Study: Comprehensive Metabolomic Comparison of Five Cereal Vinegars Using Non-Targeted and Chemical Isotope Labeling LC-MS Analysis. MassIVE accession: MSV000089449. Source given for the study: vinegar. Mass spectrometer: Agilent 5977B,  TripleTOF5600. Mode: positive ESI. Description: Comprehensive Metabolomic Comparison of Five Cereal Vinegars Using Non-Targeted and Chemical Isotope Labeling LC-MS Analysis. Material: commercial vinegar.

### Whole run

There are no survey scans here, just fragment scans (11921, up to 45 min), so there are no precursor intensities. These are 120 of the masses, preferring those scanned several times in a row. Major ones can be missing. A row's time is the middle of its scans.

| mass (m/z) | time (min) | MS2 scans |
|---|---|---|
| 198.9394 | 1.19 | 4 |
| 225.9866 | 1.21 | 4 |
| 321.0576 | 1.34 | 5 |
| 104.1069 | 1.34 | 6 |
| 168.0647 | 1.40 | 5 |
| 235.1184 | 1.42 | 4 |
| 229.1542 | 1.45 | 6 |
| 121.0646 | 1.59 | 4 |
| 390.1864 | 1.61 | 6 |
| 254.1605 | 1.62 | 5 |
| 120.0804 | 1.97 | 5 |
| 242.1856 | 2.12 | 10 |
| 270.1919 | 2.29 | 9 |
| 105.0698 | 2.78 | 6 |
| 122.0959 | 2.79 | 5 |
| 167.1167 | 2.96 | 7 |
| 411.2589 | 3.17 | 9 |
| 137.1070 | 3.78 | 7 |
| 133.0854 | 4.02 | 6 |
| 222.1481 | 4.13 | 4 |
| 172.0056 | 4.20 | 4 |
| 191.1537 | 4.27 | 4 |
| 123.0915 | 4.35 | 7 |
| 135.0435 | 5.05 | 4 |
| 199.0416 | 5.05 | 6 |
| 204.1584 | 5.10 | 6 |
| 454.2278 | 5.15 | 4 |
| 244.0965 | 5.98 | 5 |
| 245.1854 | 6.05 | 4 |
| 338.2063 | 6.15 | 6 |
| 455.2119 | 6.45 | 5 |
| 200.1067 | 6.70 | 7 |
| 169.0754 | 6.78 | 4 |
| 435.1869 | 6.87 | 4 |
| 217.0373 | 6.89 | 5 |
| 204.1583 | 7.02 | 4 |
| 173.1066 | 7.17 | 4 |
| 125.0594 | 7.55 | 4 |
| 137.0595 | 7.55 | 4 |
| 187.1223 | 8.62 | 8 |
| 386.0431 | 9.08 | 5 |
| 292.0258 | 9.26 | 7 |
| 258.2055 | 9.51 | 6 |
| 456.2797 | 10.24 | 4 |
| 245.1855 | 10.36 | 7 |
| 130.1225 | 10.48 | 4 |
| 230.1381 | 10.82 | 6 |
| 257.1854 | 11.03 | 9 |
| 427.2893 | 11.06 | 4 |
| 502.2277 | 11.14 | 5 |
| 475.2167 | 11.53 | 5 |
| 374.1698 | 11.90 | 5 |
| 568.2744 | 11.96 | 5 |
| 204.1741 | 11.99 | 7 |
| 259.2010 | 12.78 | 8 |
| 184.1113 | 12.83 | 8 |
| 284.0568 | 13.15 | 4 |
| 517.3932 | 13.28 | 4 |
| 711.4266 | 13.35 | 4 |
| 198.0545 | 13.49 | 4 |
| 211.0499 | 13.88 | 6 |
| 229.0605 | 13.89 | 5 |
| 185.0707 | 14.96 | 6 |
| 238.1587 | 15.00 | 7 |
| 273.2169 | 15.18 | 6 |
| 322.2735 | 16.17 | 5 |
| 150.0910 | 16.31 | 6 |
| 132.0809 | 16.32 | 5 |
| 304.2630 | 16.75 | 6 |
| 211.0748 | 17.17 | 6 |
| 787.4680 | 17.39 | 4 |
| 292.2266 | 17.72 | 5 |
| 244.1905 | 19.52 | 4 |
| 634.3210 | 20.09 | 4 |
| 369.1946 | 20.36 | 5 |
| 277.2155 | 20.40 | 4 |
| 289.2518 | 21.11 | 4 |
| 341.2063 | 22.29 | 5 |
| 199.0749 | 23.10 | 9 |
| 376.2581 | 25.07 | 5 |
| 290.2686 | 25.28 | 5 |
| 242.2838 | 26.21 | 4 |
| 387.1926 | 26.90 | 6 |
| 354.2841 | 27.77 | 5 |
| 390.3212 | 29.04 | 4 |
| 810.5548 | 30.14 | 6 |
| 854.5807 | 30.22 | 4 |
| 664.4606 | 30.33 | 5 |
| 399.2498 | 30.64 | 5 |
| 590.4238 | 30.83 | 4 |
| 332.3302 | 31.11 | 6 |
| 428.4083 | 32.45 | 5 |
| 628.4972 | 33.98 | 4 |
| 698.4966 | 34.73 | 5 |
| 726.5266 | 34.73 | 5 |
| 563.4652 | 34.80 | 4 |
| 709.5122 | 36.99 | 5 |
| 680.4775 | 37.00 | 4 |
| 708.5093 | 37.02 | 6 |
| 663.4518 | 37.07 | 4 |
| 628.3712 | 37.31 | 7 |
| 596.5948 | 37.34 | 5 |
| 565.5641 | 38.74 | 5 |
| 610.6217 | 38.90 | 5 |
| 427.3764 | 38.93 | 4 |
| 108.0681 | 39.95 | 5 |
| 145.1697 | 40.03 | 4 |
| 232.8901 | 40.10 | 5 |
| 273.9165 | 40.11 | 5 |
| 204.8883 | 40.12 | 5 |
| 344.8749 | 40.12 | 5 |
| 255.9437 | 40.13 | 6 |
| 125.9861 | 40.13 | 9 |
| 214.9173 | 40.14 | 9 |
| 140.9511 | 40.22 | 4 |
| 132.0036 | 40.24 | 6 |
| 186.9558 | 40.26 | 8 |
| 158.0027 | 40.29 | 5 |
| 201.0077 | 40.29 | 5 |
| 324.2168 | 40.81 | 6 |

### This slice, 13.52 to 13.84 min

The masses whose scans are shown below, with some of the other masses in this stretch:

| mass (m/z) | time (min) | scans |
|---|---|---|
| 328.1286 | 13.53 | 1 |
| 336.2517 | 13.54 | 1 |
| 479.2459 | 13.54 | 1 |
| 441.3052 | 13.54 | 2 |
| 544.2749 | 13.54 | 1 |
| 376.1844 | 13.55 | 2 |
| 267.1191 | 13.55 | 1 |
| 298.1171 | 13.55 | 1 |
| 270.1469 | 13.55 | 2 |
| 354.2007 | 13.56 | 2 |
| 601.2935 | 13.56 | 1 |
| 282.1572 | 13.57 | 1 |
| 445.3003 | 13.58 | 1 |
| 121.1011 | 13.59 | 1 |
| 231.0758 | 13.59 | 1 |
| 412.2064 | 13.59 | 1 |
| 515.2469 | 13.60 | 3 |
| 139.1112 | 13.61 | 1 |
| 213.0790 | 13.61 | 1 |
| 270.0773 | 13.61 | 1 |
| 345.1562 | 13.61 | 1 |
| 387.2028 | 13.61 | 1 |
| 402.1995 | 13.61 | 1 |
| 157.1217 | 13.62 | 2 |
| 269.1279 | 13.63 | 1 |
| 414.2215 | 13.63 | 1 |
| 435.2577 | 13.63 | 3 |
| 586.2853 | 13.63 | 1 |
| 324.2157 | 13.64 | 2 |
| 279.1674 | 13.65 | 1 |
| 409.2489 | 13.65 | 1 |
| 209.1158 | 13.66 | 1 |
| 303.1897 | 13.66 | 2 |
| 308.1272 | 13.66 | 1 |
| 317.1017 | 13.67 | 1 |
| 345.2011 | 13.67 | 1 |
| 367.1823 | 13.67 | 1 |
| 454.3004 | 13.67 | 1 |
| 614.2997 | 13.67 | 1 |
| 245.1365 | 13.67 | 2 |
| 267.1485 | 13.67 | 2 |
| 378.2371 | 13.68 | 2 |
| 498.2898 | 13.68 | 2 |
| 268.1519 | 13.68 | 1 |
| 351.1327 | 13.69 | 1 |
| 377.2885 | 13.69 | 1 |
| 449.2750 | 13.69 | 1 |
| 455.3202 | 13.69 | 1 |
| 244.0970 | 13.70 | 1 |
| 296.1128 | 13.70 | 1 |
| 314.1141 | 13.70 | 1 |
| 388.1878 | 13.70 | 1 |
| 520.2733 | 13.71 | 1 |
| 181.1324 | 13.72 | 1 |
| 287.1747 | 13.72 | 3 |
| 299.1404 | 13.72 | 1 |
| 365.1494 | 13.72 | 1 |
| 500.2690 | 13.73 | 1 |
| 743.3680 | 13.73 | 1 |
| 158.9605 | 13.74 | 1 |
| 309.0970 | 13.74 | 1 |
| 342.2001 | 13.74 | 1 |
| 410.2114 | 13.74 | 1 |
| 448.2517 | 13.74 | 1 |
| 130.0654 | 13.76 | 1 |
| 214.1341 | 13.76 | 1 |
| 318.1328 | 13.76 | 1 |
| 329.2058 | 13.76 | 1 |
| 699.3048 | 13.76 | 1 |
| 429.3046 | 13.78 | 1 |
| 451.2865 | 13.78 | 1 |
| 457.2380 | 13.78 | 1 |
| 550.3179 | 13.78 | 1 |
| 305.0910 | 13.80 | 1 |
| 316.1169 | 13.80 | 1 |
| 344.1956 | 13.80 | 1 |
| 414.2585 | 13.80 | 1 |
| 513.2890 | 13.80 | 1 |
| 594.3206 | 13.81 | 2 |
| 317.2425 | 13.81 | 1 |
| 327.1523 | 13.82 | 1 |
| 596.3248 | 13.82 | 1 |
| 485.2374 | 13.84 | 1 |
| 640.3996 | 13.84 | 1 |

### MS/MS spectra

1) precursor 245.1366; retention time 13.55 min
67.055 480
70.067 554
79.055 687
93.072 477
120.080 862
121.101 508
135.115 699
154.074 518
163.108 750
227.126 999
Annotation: Neutral losses: C3H9NO2 to 154.074. Fragments with one fitting formula: 121.101 C9H13+, 79.055 C6H7+, 67.055 C5H7+. No confident formula. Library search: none.

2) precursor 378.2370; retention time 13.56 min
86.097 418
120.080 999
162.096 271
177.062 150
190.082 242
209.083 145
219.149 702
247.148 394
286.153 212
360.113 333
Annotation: Fragments with one fitting formula: 86.097 C5H12N+. Possible markers: 86.097 (leucine or isoleucine immonium). Candidate ion formulas, none certain: C20H32N3O4+ 0.12. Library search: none.

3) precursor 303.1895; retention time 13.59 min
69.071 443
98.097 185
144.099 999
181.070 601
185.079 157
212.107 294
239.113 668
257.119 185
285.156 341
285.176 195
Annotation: Best ion formula, uncertain: C14H27N2O5+. This spectrum alone may not be enough to confirm it. Some main peaks are unassigned, so the spectrum may be mixed.

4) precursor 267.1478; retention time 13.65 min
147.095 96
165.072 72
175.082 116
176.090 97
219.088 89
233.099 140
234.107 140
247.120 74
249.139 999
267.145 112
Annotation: Neutral losses: H2O to 249.139. Candidate ion formulas, none certain: C17H19N2O+ 0.83. Top candidate: [M+H]+ of C17H18N2O. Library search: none.

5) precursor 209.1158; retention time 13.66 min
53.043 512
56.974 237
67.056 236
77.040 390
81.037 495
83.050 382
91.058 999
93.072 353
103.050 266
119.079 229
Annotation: Ion C12H17O3+, likely [M+H]+ of C12H16O3; structure open. Some main peaks are unassigned, so the spectrum may be mixed.

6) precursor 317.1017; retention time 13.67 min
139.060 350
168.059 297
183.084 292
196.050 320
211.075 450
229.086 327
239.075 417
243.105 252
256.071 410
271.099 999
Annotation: Ion C17H17O6+, likely [M+H]+ of C17H16O6; structure open.

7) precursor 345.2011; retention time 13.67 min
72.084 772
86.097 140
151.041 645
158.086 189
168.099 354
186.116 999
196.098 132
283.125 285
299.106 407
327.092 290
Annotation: Fragments with one fitting formula: 86.097 C5H12N+. No confident formula. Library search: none.

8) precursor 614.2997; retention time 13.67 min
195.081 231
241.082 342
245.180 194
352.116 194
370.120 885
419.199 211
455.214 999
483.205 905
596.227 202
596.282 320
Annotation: No confident formula. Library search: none.

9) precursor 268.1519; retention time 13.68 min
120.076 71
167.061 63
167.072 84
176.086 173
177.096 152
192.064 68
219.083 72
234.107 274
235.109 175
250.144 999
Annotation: Candidate ion formulas, none certain: C14H22NO4+ 0.61. Top candidate: [M+H]+ of C14H21NO4. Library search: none.

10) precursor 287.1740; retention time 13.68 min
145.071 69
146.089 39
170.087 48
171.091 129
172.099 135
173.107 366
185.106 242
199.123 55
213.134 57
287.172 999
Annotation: Candidate ion formulas, none certain: C17H23N2O2+ 0.66. Top candidate: [M+H]+ of C17H22N2O2. Under C17H23N2O2+: assigned ions: 199.123 C13H15N2+, 185.106 C12H13N2+, 173.107 C11H13N2+, 171.091 C11H11N2+. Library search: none.

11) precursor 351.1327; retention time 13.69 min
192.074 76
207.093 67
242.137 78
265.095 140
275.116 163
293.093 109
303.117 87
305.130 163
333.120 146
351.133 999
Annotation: Best ion formula, uncertain: C20H19N2O4+.

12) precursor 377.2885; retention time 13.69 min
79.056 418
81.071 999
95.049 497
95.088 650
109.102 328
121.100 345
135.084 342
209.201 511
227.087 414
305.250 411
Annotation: Best ion formula, uncertain: C20H41O6+. This spectrum alone may not be enough to confirm it.

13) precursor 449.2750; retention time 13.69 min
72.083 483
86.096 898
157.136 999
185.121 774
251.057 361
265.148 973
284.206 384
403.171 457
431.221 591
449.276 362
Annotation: Best ion formula, uncertain: C23H37N4O5+. Another ion of the same compound would help confirm this.

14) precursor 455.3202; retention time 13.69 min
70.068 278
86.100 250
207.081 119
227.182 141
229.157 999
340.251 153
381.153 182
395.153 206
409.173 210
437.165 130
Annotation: Ion C23H43N4O5+, likely [M+H]+ of C23H42N4O5; structure open.

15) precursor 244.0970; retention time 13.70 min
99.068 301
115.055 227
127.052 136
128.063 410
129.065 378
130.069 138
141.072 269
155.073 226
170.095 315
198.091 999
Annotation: Ion C14H14NO3+, likely [M+H]+ of C14H13NO3; structure open. Estimated probability 0.71.
Annotated peaks: 115.055 = C9H7+; 128.063 = C10H8+•; 155.073 = C11H9N+•; 198.091 = C13H12NO+

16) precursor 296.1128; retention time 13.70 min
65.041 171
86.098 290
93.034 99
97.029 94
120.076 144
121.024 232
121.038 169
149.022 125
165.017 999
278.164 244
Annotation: Fragments with one fitting formula: 97.029 C5H5O2+, 93.034 C6H5O+. No confident formula. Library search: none.

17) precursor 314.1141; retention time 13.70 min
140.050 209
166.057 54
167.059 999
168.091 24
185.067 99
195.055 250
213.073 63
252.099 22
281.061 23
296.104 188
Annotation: Ion formula C16H16N3O4+; adduct and structure open.

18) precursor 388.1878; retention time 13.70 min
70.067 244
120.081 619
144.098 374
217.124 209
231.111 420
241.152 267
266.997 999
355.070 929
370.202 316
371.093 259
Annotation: Fragments with one fitting formula: 120.081 C8H10N+. Possible markers: 120.081 (phenylalanine immonium). No confident formula. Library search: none.

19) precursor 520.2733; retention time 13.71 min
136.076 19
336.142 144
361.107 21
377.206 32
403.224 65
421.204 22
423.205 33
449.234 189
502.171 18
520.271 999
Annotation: Fragments with one fitting formula: 136.076 C8H10NO+. No confident formula. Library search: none.

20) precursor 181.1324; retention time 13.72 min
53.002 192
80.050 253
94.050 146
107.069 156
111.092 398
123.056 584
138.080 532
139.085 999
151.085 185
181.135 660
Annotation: Neutral losses: C3H6 to 139.085. Fragments with one fitting formula: 111.092 C6H11N2+, 80.050 C5H6N+. No confident formula. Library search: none.

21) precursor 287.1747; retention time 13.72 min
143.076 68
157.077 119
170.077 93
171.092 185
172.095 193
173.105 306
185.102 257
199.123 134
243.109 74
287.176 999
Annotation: Ion C17H23N2O2+, likely [M+H]+ of C17H22N2O2; structure open.

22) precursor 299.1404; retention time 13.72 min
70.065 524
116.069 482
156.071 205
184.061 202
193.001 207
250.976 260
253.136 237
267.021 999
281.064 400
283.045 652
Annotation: Neutral losses: CH2O2 to 253.136. Fragments with one fitting formula: 70.065 C4H8N+. Possible markers: 70.065 (proline immonium). No confident formula. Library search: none.

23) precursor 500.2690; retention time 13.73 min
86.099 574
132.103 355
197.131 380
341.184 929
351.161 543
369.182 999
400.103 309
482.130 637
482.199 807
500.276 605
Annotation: Fragments with one fitting formula: 132.103 C6H14NO2+. No confident formula. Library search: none.

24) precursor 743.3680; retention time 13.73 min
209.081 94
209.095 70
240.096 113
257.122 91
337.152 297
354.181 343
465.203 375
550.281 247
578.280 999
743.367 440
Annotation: No confident formula. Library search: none.

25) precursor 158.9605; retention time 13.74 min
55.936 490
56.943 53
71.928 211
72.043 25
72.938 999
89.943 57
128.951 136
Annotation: Likely inorganic or metal-containing ion. Estimated probability 0.80.

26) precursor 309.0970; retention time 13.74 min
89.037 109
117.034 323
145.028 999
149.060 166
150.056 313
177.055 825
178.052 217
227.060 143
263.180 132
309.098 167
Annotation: Neutral losses: C5H8O4 to 177.055. Candidate ion formulas, none certain: C16H13N4O3+ 0.24. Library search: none.

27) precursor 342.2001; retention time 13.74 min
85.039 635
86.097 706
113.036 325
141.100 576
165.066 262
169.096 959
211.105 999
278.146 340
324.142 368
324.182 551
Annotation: Fragments with one fitting formula: 86.097 C5H12N+, 85.039 C3H5N2O+. Possible markers: 86.097 (leucine or isoleucine immonium). No confident formula. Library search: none.

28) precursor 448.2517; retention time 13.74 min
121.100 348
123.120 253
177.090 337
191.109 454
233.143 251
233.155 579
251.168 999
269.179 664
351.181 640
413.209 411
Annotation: Best ion formula, uncertain: C21H38NO9+. Estimated probability 0.90.
Annotated peaks: 177.090 = C11H13O2+; 233.155 = C15H21O2+; 251.168 = C18H21N+•; 269.179 = C18H23NO+•; 351.181 = C19H27O6+

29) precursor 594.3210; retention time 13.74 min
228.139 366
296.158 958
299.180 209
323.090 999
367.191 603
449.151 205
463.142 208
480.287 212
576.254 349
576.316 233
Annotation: No confident formula. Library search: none.

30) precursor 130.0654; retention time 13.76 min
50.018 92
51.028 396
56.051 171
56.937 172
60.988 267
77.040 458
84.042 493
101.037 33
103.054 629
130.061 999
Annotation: Neutral losses: HCN to 103.054. Fragments with one fitting formula: 103.054 C8H7+. No confident formula. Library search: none.

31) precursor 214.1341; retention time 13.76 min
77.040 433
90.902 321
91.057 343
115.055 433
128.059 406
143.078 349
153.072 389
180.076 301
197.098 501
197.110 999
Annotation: Fragments with one fitting formula: 115.055 C9H7+, 77.040 C6H5+. No confident formula. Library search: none.

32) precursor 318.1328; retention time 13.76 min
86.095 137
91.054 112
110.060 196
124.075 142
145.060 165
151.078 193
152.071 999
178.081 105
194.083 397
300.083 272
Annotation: Ion C17H20NO5+, likely [M+H]+ of C17H19NO5; structure open. Estimated probability 0.74.
Annotated peaks: 91.054 = C7H7+; 110.060 = C6H8NO+; 124.075 = C7H10NO+; 152.071 = C8H10NO2+

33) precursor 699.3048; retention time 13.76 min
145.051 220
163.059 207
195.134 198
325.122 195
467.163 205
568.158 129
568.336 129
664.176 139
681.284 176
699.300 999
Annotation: No confident formula. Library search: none.

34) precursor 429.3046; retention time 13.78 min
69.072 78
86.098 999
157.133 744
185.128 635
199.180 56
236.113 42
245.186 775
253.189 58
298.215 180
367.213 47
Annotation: Ion C21H41N4O5+, likely [M+H]+ of C21H40N4O5; structure open. Estimated probability 0.97.
Chance of each structure for C21H40N4O5 [M+H]+: CC(C)CC(NC(=O)C(CC(C)C)NC(=O)C(CC(C)C)NC(=O)C(C)N)C(=O)O (in silico) 9%; CCC(C)C(NC(=O)C(CC(C)C)NC(=O)C(CC(C)C)NC(=O)C(C)N)C(=O)O (in silico) 3%; not listed 88%
Annotated peaks: 157.133 = C8H17N2O+; 185.128 = C9H17N2O2+; 199.180 = C11H23N2O+; 245.186 = C12H25N2O3+; 253.189 = C9H25N4O4+

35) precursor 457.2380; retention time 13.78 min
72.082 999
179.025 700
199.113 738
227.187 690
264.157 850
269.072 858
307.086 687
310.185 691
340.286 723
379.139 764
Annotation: Ion formula C22H34N4NaO5+; adduct and structure open. Another ion of the same compound would help confirm this.

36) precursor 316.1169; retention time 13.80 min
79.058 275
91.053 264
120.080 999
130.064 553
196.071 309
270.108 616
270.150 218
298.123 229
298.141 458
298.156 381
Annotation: Best ion formula, uncertain: C17H18NO5+.

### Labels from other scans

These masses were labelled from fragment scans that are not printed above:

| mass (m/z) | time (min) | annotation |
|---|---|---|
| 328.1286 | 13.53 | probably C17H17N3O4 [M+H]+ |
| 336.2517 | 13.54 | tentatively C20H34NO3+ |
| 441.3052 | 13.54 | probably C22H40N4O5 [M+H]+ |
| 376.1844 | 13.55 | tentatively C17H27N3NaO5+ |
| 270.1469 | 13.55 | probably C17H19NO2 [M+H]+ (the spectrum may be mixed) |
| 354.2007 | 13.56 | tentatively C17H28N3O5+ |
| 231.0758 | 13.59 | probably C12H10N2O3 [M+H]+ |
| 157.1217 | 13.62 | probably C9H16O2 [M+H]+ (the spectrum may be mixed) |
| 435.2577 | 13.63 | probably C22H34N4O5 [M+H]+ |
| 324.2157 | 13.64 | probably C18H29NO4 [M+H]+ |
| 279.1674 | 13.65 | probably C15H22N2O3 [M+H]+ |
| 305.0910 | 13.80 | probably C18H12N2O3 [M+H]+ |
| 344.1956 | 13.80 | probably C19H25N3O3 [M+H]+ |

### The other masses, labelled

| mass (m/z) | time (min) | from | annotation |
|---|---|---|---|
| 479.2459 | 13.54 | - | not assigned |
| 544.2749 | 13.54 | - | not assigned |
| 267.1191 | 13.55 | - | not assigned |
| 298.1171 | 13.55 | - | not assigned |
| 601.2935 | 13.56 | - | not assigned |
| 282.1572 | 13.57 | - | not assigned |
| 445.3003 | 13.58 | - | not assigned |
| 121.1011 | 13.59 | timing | probably [M+H-2H2O]+ of the molecule that gives 157.1217 (C9H16O2) |
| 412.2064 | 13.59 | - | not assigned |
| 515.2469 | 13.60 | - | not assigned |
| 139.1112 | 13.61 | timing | probably [M+H-H2O]+ of the molecule that gives 157.1217 (C9H16O2) |
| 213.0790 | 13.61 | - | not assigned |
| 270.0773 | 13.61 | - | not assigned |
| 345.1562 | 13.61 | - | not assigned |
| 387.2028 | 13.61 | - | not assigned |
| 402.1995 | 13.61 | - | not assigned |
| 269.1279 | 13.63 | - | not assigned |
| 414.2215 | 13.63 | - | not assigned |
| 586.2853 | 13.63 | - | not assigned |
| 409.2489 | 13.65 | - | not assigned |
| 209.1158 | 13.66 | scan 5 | probably C12H16O3 [M+H]+ (the spectrum may be mixed) |
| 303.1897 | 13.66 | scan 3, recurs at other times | tentatively C14H27N2O5+ (the spectrum may be mixed) (perhaps background, or a peak's tail) |
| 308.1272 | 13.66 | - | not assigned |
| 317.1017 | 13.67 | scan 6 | probably C17H16O6 [M+H]+ |
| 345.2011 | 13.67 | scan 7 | not assigned |
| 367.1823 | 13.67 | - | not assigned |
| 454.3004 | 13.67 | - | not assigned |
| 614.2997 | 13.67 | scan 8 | not assigned |
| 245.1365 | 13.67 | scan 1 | not assigned |
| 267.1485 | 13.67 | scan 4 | not assigned |
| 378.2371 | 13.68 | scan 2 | not assigned |
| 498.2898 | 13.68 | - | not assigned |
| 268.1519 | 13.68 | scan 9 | not assigned |
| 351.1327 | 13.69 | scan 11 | tentatively C20H19N2O4+ |
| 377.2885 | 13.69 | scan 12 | tentatively C20H41O6+ |
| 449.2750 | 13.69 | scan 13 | tentatively C23H37N4O5+ |
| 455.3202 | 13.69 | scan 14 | probably C23H42N4O5 [M+H]+ |
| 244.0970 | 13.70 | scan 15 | probably C14H13NO3 [M+H]+ |
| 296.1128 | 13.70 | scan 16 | not assigned |
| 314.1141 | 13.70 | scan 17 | probably C16H16N3O4+ |
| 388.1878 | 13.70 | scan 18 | not assigned |
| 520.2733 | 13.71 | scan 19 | not assigned |
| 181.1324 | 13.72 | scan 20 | not assigned |
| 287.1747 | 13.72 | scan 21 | probably C17H22N2O2 [M+H]+ |
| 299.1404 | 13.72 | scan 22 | not assigned |
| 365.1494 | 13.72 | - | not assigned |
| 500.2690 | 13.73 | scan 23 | not assigned |
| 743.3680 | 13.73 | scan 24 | not assigned |
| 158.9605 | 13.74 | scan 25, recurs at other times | probably an inorganic or metal-containing ion (perhaps background, or a peak's tail) |
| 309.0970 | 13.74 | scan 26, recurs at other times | not assigned (perhaps background, or a peak's tail) |
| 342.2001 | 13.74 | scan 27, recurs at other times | not assigned (perhaps background, or a peak's tail) |
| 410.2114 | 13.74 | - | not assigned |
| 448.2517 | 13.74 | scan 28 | tentatively C21H38NO9+ |
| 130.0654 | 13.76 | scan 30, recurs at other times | not assigned (perhaps background, or a peak's tail) |
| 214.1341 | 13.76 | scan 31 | not assigned |
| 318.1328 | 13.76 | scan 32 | probably C17H19NO5 [M+H]+ |
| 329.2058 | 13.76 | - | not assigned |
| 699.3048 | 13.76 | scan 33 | not assigned |
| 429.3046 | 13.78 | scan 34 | probably C21H40N4O5 [M+H]+ |
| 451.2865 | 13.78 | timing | probably [M+Na]+ of the molecule that gives 429.3046 (C21H40N4O5) |
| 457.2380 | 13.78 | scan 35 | probably C22H34N4NaO5+ |
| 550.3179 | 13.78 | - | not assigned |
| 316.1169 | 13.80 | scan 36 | tentatively C17H18NO5+ |
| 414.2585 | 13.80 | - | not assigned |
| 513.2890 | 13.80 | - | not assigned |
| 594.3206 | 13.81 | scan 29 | not assigned |
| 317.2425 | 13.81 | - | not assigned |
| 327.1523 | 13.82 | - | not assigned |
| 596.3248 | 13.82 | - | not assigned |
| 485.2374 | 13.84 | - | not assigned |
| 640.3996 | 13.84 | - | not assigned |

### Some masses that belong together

- At 13.62 min, 3 masses probably come from one molecule, C9H16O2: 157.1217 [M+H]+, 139.1112 [M+H-H2O]+ and 121.1011 [M+H-2H2O]+.
- At 13.78 min, 2 masses probably come from one molecule, C21H40N4O5: 429.3046 [M+H]+ and 451.2865 [M+Na]+.